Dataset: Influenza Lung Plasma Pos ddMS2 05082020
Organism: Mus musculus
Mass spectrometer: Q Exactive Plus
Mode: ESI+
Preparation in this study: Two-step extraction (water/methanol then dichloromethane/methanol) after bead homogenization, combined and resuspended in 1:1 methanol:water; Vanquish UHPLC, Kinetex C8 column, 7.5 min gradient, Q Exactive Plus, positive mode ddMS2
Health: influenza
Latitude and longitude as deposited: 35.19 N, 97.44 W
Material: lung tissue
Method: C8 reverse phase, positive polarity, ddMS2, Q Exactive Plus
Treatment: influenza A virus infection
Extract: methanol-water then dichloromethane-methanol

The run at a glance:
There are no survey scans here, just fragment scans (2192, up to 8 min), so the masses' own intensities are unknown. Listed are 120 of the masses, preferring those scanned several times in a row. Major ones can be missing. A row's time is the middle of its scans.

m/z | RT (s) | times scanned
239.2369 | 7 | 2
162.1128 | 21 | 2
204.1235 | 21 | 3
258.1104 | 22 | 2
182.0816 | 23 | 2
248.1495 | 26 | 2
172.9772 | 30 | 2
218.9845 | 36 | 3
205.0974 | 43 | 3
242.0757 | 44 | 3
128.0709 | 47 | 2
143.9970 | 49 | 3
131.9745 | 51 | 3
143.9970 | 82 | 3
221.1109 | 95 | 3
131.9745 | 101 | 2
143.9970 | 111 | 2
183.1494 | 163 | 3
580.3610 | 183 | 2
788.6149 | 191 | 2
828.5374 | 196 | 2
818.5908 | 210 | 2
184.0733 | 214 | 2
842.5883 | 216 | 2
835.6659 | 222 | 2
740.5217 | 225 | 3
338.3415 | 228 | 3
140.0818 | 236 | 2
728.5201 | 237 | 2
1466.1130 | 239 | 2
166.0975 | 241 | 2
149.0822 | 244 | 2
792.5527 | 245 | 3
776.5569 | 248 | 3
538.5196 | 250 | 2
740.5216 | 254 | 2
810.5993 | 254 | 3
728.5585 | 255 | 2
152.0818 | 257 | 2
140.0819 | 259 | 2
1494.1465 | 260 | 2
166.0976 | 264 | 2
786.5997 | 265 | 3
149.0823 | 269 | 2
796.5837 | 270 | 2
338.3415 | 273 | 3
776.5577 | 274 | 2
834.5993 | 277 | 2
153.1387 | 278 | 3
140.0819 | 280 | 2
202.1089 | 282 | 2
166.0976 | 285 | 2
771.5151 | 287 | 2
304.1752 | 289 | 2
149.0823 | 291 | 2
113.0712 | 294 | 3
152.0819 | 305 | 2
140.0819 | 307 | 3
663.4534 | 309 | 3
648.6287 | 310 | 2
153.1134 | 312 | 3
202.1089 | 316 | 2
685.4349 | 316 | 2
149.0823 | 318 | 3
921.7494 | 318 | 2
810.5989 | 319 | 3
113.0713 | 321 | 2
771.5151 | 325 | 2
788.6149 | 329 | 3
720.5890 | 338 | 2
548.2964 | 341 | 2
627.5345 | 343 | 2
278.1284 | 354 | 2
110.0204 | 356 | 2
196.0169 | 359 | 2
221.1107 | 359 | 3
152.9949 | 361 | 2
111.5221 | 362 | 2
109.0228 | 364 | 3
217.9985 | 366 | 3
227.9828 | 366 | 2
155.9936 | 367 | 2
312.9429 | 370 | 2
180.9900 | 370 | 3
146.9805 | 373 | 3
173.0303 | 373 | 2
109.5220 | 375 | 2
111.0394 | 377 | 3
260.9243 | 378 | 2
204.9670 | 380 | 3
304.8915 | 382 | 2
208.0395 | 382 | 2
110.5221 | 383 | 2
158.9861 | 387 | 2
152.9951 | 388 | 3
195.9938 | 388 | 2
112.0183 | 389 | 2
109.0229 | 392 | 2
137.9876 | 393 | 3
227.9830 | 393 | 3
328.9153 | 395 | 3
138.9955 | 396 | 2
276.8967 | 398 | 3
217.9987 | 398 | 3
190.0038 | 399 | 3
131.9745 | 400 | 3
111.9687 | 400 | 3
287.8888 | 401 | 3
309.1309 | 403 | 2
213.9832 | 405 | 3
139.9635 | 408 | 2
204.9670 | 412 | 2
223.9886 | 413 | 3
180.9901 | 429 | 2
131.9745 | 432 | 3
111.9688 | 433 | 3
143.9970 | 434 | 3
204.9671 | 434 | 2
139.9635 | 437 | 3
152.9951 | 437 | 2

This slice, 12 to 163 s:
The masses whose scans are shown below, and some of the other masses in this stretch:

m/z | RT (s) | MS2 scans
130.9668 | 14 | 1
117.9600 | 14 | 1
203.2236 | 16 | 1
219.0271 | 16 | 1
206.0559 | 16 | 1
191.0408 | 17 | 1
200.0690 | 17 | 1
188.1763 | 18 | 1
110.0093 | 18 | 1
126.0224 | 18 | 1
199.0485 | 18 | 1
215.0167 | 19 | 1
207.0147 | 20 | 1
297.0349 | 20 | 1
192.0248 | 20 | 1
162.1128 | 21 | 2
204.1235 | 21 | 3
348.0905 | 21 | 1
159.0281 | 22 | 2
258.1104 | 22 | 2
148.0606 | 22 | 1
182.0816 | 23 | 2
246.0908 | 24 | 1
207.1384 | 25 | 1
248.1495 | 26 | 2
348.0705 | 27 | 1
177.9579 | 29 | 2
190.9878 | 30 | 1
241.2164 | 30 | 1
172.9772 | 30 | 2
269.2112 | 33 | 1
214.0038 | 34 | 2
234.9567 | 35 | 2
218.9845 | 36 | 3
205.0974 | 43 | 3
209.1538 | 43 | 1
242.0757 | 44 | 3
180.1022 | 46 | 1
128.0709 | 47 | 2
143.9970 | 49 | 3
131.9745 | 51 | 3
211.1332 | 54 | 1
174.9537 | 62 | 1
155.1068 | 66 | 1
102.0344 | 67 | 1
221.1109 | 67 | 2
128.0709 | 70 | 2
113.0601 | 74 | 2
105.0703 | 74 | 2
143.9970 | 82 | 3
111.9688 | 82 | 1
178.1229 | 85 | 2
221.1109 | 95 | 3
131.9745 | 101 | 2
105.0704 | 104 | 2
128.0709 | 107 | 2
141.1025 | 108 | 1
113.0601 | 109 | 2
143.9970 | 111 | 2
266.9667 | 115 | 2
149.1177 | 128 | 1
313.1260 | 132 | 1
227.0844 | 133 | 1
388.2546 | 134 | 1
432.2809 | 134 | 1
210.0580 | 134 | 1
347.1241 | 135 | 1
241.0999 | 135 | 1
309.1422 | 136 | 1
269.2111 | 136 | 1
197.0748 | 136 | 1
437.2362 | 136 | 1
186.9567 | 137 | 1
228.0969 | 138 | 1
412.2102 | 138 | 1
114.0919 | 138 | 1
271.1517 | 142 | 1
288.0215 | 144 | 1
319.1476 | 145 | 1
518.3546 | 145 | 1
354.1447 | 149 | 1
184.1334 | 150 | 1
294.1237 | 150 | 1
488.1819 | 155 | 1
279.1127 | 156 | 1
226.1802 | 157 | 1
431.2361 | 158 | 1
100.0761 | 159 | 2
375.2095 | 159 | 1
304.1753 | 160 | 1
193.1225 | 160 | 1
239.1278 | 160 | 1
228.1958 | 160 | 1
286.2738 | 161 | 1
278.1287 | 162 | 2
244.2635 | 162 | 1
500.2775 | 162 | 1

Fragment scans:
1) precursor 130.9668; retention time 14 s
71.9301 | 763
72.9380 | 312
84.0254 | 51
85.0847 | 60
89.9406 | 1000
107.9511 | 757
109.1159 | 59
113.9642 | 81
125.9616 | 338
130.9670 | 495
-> Likely inorganic or metal-containing ion. Confidence 0.80.

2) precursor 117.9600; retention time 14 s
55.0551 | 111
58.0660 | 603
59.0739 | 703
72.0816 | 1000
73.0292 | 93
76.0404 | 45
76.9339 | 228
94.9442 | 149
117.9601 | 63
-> Formula: undetermined. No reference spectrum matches.

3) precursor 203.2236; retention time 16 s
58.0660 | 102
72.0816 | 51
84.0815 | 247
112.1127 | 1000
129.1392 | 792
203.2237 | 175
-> Composition C10H27N4+; not identified further. Confidence 1.00. Class: Organonitrogen compounds.
Fragment ions: m/z 58.0660 C3H8N+ (loss of C7H19N3); m/z 72.0816 C4H10N+ (loss of C6H17N3); m/z 84.0815 C5H10N+; m/z 129.1392 C7H17N2+ (loss of C3H10N2); m/z 203.2237 precursor

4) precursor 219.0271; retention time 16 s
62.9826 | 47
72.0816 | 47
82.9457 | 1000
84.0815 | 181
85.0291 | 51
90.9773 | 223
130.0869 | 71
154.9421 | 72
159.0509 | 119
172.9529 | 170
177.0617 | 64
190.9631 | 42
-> Small ions: 85.0291 C4H5O2+. Formula: undetermined. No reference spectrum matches.

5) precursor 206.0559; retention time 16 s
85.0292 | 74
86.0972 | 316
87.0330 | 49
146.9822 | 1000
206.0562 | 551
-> [M+Na]+ of C5H14NO4P, probably Phosphocholine, C[N+](C)(C)CCOP(=O)([O-])O. Confidence 0.90. Class: Organic phosphoric acids and derivatives.
Fragment ions: m/z 86.0972 C5H12N+ (loss of H2NaO4P); m/z 146.9822 C2H5NaO4P+ (loss of C3H9N); m/z 206.0562 precursor
Chance of each structure for C5H14NO4P [M+Na]+: Phosphocholine, C[N+](C)(C)CCOP(=O)([O-])O: 90%; not listed: 10%

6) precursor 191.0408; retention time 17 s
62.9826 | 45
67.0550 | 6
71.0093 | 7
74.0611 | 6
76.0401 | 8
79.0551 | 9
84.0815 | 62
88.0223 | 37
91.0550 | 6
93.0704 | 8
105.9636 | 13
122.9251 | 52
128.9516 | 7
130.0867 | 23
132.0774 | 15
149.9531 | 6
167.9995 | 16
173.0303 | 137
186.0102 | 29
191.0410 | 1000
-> Neutral losses: H2O to 173.0303. Formula: undetermined. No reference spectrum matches.

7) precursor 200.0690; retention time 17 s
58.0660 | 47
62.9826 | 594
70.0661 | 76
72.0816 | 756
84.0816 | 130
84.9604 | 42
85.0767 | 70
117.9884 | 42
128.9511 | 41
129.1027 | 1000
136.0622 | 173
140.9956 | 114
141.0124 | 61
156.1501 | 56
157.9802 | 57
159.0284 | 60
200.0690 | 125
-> Neutral losses: C3H9N to 140.9956. Small ions: 85.0767 C4H9N2+, 72.0816 C4H10N+, 70.0661 C4H8N+. Formula: undetermined. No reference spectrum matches.

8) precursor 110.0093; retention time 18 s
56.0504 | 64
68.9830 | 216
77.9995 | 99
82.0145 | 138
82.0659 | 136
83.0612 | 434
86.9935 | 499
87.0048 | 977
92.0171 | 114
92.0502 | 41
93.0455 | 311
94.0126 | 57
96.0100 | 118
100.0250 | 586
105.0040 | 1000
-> Likely magnesium adduct ion: MgC3H4NO2+. Confidence 0.83.

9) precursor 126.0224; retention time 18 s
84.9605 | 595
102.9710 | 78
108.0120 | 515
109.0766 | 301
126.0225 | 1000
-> Taurine, NCCS(=O)(=O)O; C2H7NO3S, [M+H]+. No standard was run.

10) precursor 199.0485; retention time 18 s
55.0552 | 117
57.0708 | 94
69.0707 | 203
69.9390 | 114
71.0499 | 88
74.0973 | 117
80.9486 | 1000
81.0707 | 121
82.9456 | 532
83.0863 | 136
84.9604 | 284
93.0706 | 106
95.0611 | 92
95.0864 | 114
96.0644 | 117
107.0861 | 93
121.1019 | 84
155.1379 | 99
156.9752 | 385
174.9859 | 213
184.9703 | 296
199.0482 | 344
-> Small ions: 95.0611 C5H7N2+. Formula: undetermined. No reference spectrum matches.

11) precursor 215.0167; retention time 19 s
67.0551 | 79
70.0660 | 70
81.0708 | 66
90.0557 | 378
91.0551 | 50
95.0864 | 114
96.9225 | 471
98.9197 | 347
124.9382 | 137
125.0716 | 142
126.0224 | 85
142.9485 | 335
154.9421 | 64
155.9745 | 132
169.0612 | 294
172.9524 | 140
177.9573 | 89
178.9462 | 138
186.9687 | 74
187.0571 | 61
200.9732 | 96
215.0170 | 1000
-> Formula: undetermined. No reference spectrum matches.

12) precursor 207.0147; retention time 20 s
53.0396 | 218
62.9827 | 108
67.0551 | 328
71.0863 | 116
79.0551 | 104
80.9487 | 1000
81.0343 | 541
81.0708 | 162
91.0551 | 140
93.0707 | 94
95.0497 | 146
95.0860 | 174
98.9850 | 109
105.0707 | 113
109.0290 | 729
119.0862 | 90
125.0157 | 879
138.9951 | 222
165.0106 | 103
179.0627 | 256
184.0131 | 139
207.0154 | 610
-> Formula: undetermined. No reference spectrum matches.

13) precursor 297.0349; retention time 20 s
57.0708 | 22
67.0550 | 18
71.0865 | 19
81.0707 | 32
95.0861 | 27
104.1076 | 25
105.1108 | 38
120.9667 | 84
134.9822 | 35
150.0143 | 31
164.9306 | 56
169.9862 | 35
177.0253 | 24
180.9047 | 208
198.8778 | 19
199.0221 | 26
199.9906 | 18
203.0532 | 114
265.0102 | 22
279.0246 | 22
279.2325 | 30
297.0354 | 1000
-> C7H15NaO9P+; most likely C7H15O9P as [M+Na]+. No structure assigned.

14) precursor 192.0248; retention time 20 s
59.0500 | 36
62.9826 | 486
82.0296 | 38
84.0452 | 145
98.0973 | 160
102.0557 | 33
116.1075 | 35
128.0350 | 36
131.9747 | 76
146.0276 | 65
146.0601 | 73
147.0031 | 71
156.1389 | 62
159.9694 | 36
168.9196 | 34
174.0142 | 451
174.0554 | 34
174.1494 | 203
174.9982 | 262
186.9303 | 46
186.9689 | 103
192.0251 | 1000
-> Neutral losses: NH3 to 174.9982, H2O to 174.0142, CH3NO to 147.0031, C5H7NO3 to 62.9826. Formula: undetermined. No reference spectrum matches.

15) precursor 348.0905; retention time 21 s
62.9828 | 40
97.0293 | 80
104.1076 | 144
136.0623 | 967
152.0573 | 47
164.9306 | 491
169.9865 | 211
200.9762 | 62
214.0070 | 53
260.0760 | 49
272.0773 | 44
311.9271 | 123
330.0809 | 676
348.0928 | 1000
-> [M+Na]+ of C11H19NO10, probably N-Glycolylneuraminic acid, O=C(CO)NC1C(O)CC(O)(C(=O)O)OC1C(O)C(O)CO. Confidence 0.82. Class: Organooxygen compounds.
Fragment ions: m/z 97.0293 C5H5O2+; m/z 104.1076 C5H14NO+; m/z 136.0623 C4H10NO4+; m/z 152.0573 C4H10NO5+ (loss of C7H9NaO5); m/z 260.0760 C8H15NNaO7+ (loss of C3H4O3); m/z 272.0773 C11H14NO7+; m/z 330.0809 C11H17NNaO9+ (loss of H2O); m/z 348.0928 precursor
Chance of each structure for C11H19NO10 [M+Na]+: N-Glycolylneuraminic acid, O=C(CO)NC1C(O)CC(O)(C(=O)O)OC1C(O)C(O)CO: 82%; not listed: 18%

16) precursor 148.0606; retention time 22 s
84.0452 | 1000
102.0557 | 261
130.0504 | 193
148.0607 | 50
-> Neutral formula C5H9NO4 ([M+H]+); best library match glutamic acid, SMILES NC(CCC(=O)O)C(=O)O. Class: Carboxylic acids and derivatives.
Fragment ions: m/z 84.0452 C4H6NO+ (loss of CH2O2 + H2O); m/z 102.0557 C4H8NO2+ (loss of CH2O2); m/z 130.0504 C5H8NO3+ (loss of H2O); m/z 148.0607 precursor

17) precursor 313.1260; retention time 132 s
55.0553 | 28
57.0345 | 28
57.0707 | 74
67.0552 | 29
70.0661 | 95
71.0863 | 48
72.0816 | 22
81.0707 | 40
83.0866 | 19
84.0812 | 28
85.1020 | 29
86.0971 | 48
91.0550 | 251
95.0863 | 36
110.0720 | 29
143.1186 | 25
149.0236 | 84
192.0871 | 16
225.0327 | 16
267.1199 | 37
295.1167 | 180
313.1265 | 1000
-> Neutral losses: H2O to 295.1167. Formula candidates: C11H17N6O5+, score 0.85. The first would be C11H16N6O5 as [M+H]+. If C11H17N6O5+: fragments: 295.1167 C11H15N6O4+, 192.0871 C7H14NO5+, 143.1186 C7H15N2O+, 110.0720 C5H8N3+, 95.0863 C7H11+, 91.0550 C7H7+, 86.0971 C5H12N+, 85.1020 C6H13+, 84.0812 C5H10N+, 83.0866 C6H11+, 81.0707 C6H9+, 72.0816 C4H10N+, 71.0863 C5H11+, 70.0661 C4H8N+, 67.0552 C5H7+, 57.0707 C4H9+, 57.0345 C3H5O+, 55.0553 C4H7+. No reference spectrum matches.

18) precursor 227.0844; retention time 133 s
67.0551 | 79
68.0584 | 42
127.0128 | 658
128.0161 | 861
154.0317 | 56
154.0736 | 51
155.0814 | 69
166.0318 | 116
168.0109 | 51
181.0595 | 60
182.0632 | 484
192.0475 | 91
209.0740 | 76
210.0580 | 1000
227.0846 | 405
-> Likely iron adduct ion: FeC9H19N2O+. Confidence 0.84.

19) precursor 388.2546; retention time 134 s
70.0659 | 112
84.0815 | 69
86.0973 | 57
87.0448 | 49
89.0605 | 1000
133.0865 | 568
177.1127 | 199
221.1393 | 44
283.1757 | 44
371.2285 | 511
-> [M+NH4]+ of C16H34O9, probably Octaethylene glycol, OCCOCCOCCOCCOCCOCCOCCOCCO. Confidence 0.89. Class: Organooxygen compounds.
Fragment ions: m/z 87.0448 C4H7O2+; m/z 89.0605 C4H9O2+ (*CCOCCO); m/z 133.0865 C6H13O3+ (*CCOCCOCCO); m/z 177.1127 C8H17O4+ (*CCOCCOCCOCCO); m/z 283.1757 C12H27O7+ (*OCCOCCOCCOCCOCCOCCO); m/z 371.2285 C16H35O9+ (loss of NH3)
Chance of each structure for C16H34O9 [M+NH4]+: Octaethylene glycol, OCCOCCOCCOCCOCCOCCOCCOCCO: 89%; not listed: 11%

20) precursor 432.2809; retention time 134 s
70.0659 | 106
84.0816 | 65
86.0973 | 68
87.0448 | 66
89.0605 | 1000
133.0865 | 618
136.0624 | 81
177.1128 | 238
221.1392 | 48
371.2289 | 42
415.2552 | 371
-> [M+NH4]+ of C18H38O10, probably Nonaethylene glycol, OCCOCCOCCOCCOCCOCCOCCOCCOCCO. Confidence 0.86. Class: Organooxygen compounds.
Fragment ions: m/z 87.0448 C4H7O2+; m/z 89.0605 C4H9O2+ (*CCOCCO); m/z 133.0865 C6H13O3+ (*CCOCCOCCO); m/z 177.1128 C8H17O4+ (*CCOCCOCCOCCO); m/z 221.1392 C10H21O5+ (*CCOCCOCCOCCOCCO); m/z 371.2289 C16H35O9+ (*OCCOCCOCCOCCOCCOCCOCCOCCO); m/z 415.2552 C18H39O10+ (loss of NH3)
Chance of each structure for C18H38O10 [M+NH4]+: Nonaethylene glycol, OCCOCCOCCOCCOCCOCCOCCOCCOCCO: 86%; not listed: 14%

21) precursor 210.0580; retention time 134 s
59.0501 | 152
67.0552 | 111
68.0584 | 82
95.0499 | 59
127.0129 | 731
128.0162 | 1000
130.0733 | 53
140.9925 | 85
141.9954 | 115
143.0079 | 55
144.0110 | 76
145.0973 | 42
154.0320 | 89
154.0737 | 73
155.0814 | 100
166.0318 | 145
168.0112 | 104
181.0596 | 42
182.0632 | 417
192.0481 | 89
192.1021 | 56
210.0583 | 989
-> Likely iron adduct ion: FeC9H16NO+. Confidence 0.92.

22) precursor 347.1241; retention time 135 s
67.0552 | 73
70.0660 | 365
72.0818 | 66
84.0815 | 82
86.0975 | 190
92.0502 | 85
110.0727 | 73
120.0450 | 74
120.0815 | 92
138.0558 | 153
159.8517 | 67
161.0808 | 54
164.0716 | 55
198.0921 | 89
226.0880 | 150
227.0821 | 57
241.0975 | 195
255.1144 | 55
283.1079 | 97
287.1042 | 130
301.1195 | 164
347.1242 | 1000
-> Tentative composition C17H19N2O6+. Confidence 0.88.
Fragment ions: m/z 67.0552 C5H7+; m/z 70.0660 C4H8N+; m/z 72.0818 C4H10N+; m/z 84.0815 C5H10N+; m/z 86.0975 C5H12N+; m/z 92.0502 C6H6N+; m/z 120.0450 C7H6NO+; m/z 120.0815 C8H10N+; m/z 138.0558 C7H8NO2+; m/z 164.0716 C9H10NO2+ (loss of C8H9NO4); m/z 198.0921 C13H12NO+ (loss of C4H7NO5); m/z 226.0880 C14H12NO2+ (loss of C3H7NO4); m/z 227.0821 C13H11N2O2+ (loss of C4H8O4); m/z 255.1144 C15H15N2O2+ (loss of C2H4O4); m/z 283.1079 C13H17NO6+•; m/z 287.1042 C15H15N2O4+ (loss of C2H4O2); m/z 301.1195 C16H17N2O4+ (loss of CH2O2); m/z 347.1242 precursor

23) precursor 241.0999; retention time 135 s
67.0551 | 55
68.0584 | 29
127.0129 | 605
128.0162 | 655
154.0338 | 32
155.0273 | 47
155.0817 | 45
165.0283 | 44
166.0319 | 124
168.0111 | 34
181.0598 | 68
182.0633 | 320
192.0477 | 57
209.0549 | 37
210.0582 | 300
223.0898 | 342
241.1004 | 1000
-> Likely iron adduct ion: FeC10H21N2O+. Confidence 0.90.

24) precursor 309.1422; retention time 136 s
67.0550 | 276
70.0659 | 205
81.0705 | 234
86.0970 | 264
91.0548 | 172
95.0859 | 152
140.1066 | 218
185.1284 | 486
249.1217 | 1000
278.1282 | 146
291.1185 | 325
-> Tentative composition C13H22N2NaO5+. Another ion of the same compound would help confirm this. Confidence 0.61.
Fragment ions: m/z 67.0550 C5H7+; m/z 70.0659 C4H8N+; m/z 81.0705 C6H9+; m/z 86.0970 C5H12N+; m/z 91.0548 C7H7+; m/z 95.0859 C7H11+; m/z 249.1217 C11H18N2NaO3+ (loss of C2H4O2)

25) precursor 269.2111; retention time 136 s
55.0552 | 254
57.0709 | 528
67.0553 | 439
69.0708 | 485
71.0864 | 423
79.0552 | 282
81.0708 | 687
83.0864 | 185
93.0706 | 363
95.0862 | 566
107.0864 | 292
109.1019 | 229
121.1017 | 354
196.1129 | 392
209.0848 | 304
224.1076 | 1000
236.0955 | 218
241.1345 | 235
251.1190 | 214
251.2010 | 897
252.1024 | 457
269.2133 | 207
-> Composition C16H29O3+; not identified further. Confidence 0.99.
Fragment ions: m/z 55.0552 C4H7+; m/z 57.0709 C4H9+; m/z 67.0553 C5H7+; m/z 69.0708 C5H9+; m/z 71.0864 C5H11+ (loss of C11H18O3); m/z 79.0552 C6H7+ (loss of C10H22O3); m/z 81.0708 C6H9+ (loss of C10H20O3); m/z 83.0864 C6H11+ (loss of C10H18O3); m/z 93.0706 C7H9+ (loss of C9H20O3); m/z 95.0862 C7H11+ (loss of C9H18O3); m/z 107.0864 C8H11+ (loss of C8H18O3); m/z 109.1019 C8H13+ (loss of C8H16O3); m/z 121.1017 C9H13+ (loss of C7H16O3); m/z 269.2133 precursor
Chance of each structure for C16H28O3 [M+H]+: COC(C)(C)CCCC(C)CC=CC(C)=CC(=O)O: 5%; not listed: 95%

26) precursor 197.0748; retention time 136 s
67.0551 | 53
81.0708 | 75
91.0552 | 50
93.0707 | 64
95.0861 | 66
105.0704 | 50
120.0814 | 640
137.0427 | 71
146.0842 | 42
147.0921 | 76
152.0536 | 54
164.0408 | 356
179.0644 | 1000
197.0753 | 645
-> Neutral losses: H2O to 179.0644. Formula candidates: C9H13N2OS+, score 0.79. The first would be C9H12N2OS as [M+H]+. If C9H13N2OS+: fragment formulas: 179.0644 C9H11N2S+, 152.0536 C8H10NS+, 147.0921 C9H11N2+, 137.0427 C8H9S+, 120.0814 C8H10N+, 105.0704 C8H9+, 95.0861 C7H11+, 93.0707 C7H9+, 91.0552 C7H7+, 81.0708 C6H9+, 67.0551 C5H7+. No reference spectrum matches.

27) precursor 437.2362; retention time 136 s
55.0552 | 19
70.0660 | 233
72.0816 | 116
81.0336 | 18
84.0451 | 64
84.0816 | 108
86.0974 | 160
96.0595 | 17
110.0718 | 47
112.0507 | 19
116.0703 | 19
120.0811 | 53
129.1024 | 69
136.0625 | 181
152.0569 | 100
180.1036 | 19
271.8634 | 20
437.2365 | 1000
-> Appears at about the same time as scan 20, and together they fit one molecule, C18H38O10, as [M+NH4]+ there and [M+Na]+ here. From this scan alone: Small ions: 136.0625 C5H6N5+, 120.0811 C8H10N+, 112.0507 C4H6N3O+, 110.0718 C5H8N3+, 86.0974 C5H12N+, 84.0816 C5H10N+, 84.0451 C4H6NO+, 72.0816 C4H10N+, 70.0660 C4H8N+, 55.0552 C4H7+. Formula: undetermined. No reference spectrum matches.

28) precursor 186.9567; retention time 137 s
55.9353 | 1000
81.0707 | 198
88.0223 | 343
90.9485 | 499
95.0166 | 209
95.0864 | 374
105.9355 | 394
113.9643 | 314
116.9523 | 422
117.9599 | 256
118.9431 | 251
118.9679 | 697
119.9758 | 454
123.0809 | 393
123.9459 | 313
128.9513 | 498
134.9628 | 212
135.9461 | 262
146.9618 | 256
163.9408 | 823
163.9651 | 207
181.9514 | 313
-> Likely inorganic or metal-containing ion. Confidence 0.80.

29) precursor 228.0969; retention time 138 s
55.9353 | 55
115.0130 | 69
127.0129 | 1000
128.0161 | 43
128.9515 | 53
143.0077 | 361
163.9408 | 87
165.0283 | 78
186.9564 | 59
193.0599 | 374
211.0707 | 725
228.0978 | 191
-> Neutral losses: NH3 to 211.0707, H2O + NH3 to 193.0599. Formula: undetermined. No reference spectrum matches.

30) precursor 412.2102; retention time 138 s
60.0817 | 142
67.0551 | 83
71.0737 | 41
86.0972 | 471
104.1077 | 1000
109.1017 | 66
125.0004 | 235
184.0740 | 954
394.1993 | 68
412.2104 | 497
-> Tentatively the lipid LPC 9:1;O (C17H34NO8P, [M+H]+). Confidence 0.76.
Fragment ions: m/z 60.0817 C3H10N+; m/z 67.0551 C5H7+; m/z 86.0972 C5H12N+; m/z 104.1077 C5H14NO+; m/z 109.1017 C8H13+; m/z 125.0004 C2H6O4P+; m/z 184.0740 C5H15NO4P+; m/z 412.2104 precursor

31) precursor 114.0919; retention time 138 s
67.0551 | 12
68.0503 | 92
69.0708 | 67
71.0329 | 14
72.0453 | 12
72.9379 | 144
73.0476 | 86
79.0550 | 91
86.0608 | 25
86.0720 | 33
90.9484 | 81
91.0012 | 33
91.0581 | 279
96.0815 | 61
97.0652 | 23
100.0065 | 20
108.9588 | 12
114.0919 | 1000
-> C6H12NO+; most likely C6H11NO as [M+H]+. No structure assigned.

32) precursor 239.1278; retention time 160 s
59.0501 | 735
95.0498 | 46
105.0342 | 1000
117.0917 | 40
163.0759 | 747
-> C13H19O4+; most likely C13H18O4 as [M+H]+. No structure assigned. Confidence 0.97.
Fragment ions: m/z 59.0501 C3H7O+ (loss of C10H12O3); m/z 95.0498 C6H7O+ (loss of C7H12O3); m/z 105.0342 C7H5O+ (loss of C6H14O3); m/z 117.0917 C6H13O2+ (loss of C7H6O2); m/z 163.0759 C10H11O2+ (loss of C3H8O2)
Chance of each structure for C13H18O4 [M+H]+: 2-[2-(2-methoxyethoxy)ethoxy]-1-phenylethanone, COCCOCCOCC(=O)c1ccccc1: 14%; 1-(2-hydroxypropoxy)propan-2-yl benzoate, CC(O)COCC(C)OC(=O)c1ccccc1: 9%; not listed: 77%

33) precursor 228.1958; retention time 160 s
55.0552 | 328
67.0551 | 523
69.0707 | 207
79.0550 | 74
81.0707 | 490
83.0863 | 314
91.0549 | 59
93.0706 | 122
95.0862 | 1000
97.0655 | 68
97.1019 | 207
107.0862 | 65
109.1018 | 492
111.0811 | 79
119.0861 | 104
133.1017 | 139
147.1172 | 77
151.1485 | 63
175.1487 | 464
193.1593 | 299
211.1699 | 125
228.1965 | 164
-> Composition C13H26NO2+; not identified further. Confidence 0.91.
Fragment ions: m/z 55.0552 C4H7+ (loss of C9H19NO2); m/z 67.0551 C5H7+ (loss of C8H19NO2); m/z 69.0707 C5H9+ (loss of C8H17NO2); m/z 79.0550 C6H7+; m/z 81.0707 C6H9+ (loss of C7H17NO2); m/z 83.0863 C6H11+ (loss of C7H15NO2); m/z 91.0549 C7H7+; m/z 93.0706 C7H9+; m/z 95.0862 C7H11+ (loss of C6H15NO2); m/z 97.0655 C6H9O+ (loss of C7H17NO); m/z 97.1019 C7H13+ (loss of C6H13NO2); m/z 107.0862 C8H11+; m/z 109.1018 C8H13+ (loss of C5H13NO2); m/z 111.0811 C7H11O+ (loss of C6H15NO); m/z 119.0861 C9H11+; m/z 133.1017 C10H13+; m/z 147.1172 C11H15+; m/z 151.1485 C11H19+ (loss of C2H7NO2); m/z 175.1487 C13H19+ (loss of 2 H2O + NH3); m/z 193.1593 C13H21O+ (loss of H2O + NH3); m/z 211.1699 C13H23O2+ (loss of NH3); m/z 228.1965 precursor

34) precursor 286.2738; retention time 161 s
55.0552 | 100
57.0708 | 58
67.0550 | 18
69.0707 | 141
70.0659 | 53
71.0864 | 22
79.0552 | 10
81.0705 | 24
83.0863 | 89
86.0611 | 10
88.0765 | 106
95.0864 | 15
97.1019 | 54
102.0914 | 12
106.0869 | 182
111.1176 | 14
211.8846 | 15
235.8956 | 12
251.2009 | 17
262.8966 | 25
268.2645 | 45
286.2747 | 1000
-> Composition C17H36NO2+; not identified further. Confidence 1.00.
Fragment ions: m/z 55.0552 C4H7+; m/z 57.0708 C4H9+; m/z 67.0550 C5H7+; m/z 69.0707 C5H9+; m/z 70.0659 C4H8N+; m/z 71.0864 C5H11+; m/z 79.0552 C6H7+; m/z 81.0705 C6H9+; m/z 83.0863 C6H11+; m/z 86.0611 C4H8NO+; m/z 88.0765 C4H10NO+ (loss of C13H26O); m/z 95.0864 C7H11+; m/z 97.1019 C7H13+ (loss of C10H23NO2); m/z 102.0914 C5H12NO+ (loss of C12H24O); m/z 106.0869 C4H12NO2+ (loss of C13H24); m/z 111.1176 C8H15+ (loss of C9H21NO2); m/z 268.2645 C17H34NO+ (loss of H2O); m/z 286.2747 precursor

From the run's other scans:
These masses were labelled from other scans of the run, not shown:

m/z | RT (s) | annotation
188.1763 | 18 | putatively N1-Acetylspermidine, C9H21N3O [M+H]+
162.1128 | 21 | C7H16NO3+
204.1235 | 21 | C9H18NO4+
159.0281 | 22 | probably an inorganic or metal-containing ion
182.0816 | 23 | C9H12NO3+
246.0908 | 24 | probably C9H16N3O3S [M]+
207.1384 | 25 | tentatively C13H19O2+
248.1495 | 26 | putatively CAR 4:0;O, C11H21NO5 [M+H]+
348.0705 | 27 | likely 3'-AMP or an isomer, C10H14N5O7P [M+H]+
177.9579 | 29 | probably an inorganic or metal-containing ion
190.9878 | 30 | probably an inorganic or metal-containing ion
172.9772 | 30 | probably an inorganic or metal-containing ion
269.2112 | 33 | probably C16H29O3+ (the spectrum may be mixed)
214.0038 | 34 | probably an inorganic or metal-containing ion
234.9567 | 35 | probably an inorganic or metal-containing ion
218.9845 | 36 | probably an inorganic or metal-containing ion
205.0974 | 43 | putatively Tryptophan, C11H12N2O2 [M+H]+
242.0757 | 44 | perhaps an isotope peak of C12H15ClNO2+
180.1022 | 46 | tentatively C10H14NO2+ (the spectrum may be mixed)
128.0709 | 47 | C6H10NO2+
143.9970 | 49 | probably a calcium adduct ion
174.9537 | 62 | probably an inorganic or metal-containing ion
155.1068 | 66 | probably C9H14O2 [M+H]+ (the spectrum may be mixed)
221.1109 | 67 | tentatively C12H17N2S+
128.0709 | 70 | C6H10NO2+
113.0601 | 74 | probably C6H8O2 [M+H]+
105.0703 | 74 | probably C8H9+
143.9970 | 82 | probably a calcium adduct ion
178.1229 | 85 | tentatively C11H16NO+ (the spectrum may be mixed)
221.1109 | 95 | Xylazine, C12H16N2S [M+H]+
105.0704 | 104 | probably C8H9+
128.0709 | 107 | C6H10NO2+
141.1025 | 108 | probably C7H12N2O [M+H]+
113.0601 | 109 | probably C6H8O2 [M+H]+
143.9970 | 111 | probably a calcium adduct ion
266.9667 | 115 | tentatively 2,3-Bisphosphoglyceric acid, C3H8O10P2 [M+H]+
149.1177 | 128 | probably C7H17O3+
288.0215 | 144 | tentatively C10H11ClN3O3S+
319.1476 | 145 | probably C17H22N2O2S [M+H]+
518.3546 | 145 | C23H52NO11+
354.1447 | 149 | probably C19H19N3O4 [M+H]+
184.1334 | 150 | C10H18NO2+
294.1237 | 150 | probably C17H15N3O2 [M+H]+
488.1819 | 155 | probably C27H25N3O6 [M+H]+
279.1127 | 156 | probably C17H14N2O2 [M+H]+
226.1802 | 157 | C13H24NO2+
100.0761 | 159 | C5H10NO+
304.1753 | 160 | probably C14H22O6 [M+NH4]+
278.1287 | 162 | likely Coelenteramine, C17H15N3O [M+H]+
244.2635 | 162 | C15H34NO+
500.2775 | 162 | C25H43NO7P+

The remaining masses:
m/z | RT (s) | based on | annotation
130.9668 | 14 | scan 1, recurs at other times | probably an inorganic or metal-containing ion (perhaps background, or a peak's tail)
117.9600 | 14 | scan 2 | unknown
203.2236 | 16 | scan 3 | C10H27N4+
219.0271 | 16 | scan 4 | unknown
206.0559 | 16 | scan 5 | likely Phosphocholine, C5H14NO4P [M+Na]+
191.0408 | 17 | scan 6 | unknown
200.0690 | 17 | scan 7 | unknown
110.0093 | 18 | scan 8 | probably a magnesium adduct ion
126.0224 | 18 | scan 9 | likely Taurine, C2H7NO3S [M+H]+
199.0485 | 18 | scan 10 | unknown
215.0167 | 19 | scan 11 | unknown
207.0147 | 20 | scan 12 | unknown
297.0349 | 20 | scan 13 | probably C7H15O9P [M+Na]+
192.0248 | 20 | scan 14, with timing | probably [M+2Na-H]+ of the molecule that gives 148.0606 (putatively glutamic acid)
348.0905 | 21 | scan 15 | likely N-Glycolylneuraminic acid, C11H19NO10 [M+Na]+
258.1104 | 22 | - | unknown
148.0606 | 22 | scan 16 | putatively glutamic acid, C5H9NO4 [M+H]+
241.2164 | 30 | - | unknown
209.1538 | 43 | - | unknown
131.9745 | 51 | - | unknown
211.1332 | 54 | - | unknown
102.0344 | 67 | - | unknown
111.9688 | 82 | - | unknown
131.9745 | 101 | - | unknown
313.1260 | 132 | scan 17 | unknown
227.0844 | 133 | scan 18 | probably an iron adduct ion
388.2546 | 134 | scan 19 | likely Octaethylene glycol, C16H34O9 [M+NH4]+, usually a lab contaminant
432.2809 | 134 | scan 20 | likely Nonaethylene glycol, C18H38O10 [M+NH4]+, usually a lab contaminant
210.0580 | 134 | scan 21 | probably an iron adduct ion
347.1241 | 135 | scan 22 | tentatively C17H19N2O6+
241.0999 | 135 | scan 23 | probably an iron adduct ion
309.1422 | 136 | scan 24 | tentatively C13H22N2NaO5+
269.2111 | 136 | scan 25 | C16H29O3+
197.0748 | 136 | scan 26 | unknown
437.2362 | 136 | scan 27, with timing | probably [M+Na]+ of the molecule that gives 432.2809 (likely Nonaethylene glycol), usually a lab contaminant
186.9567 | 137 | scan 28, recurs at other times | probably an inorganic or metal-containing ion (perhaps background, or a peak's tail)
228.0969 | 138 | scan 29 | unknown
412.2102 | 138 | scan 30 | tentatively LPC 9:1;O, C17H34NO8P [M+H]+
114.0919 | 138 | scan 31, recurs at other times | probably C6H11NO [M+H]+ (perhaps background, or a peak's tail)
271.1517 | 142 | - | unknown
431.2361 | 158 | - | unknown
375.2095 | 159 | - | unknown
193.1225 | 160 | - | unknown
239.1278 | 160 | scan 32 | probably C13H18O4 [M+H]+
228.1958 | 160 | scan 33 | C13H26NO2+
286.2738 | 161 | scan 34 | C17H36NO2+

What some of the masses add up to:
- At 22 s, 2 masses probably come from one molecule, putatively glutamic acid (C5H9NO4): 148.0606 [M+H]+ and 192.0248 [M+2Na-H]+.
- At 134 s, 2 masses probably come from one molecule, likely Nonaethylene glycol (C18H38O10), usually a lab contaminant: 432.2809 [M+NH4]+ and 437.2362 [M+Na]+.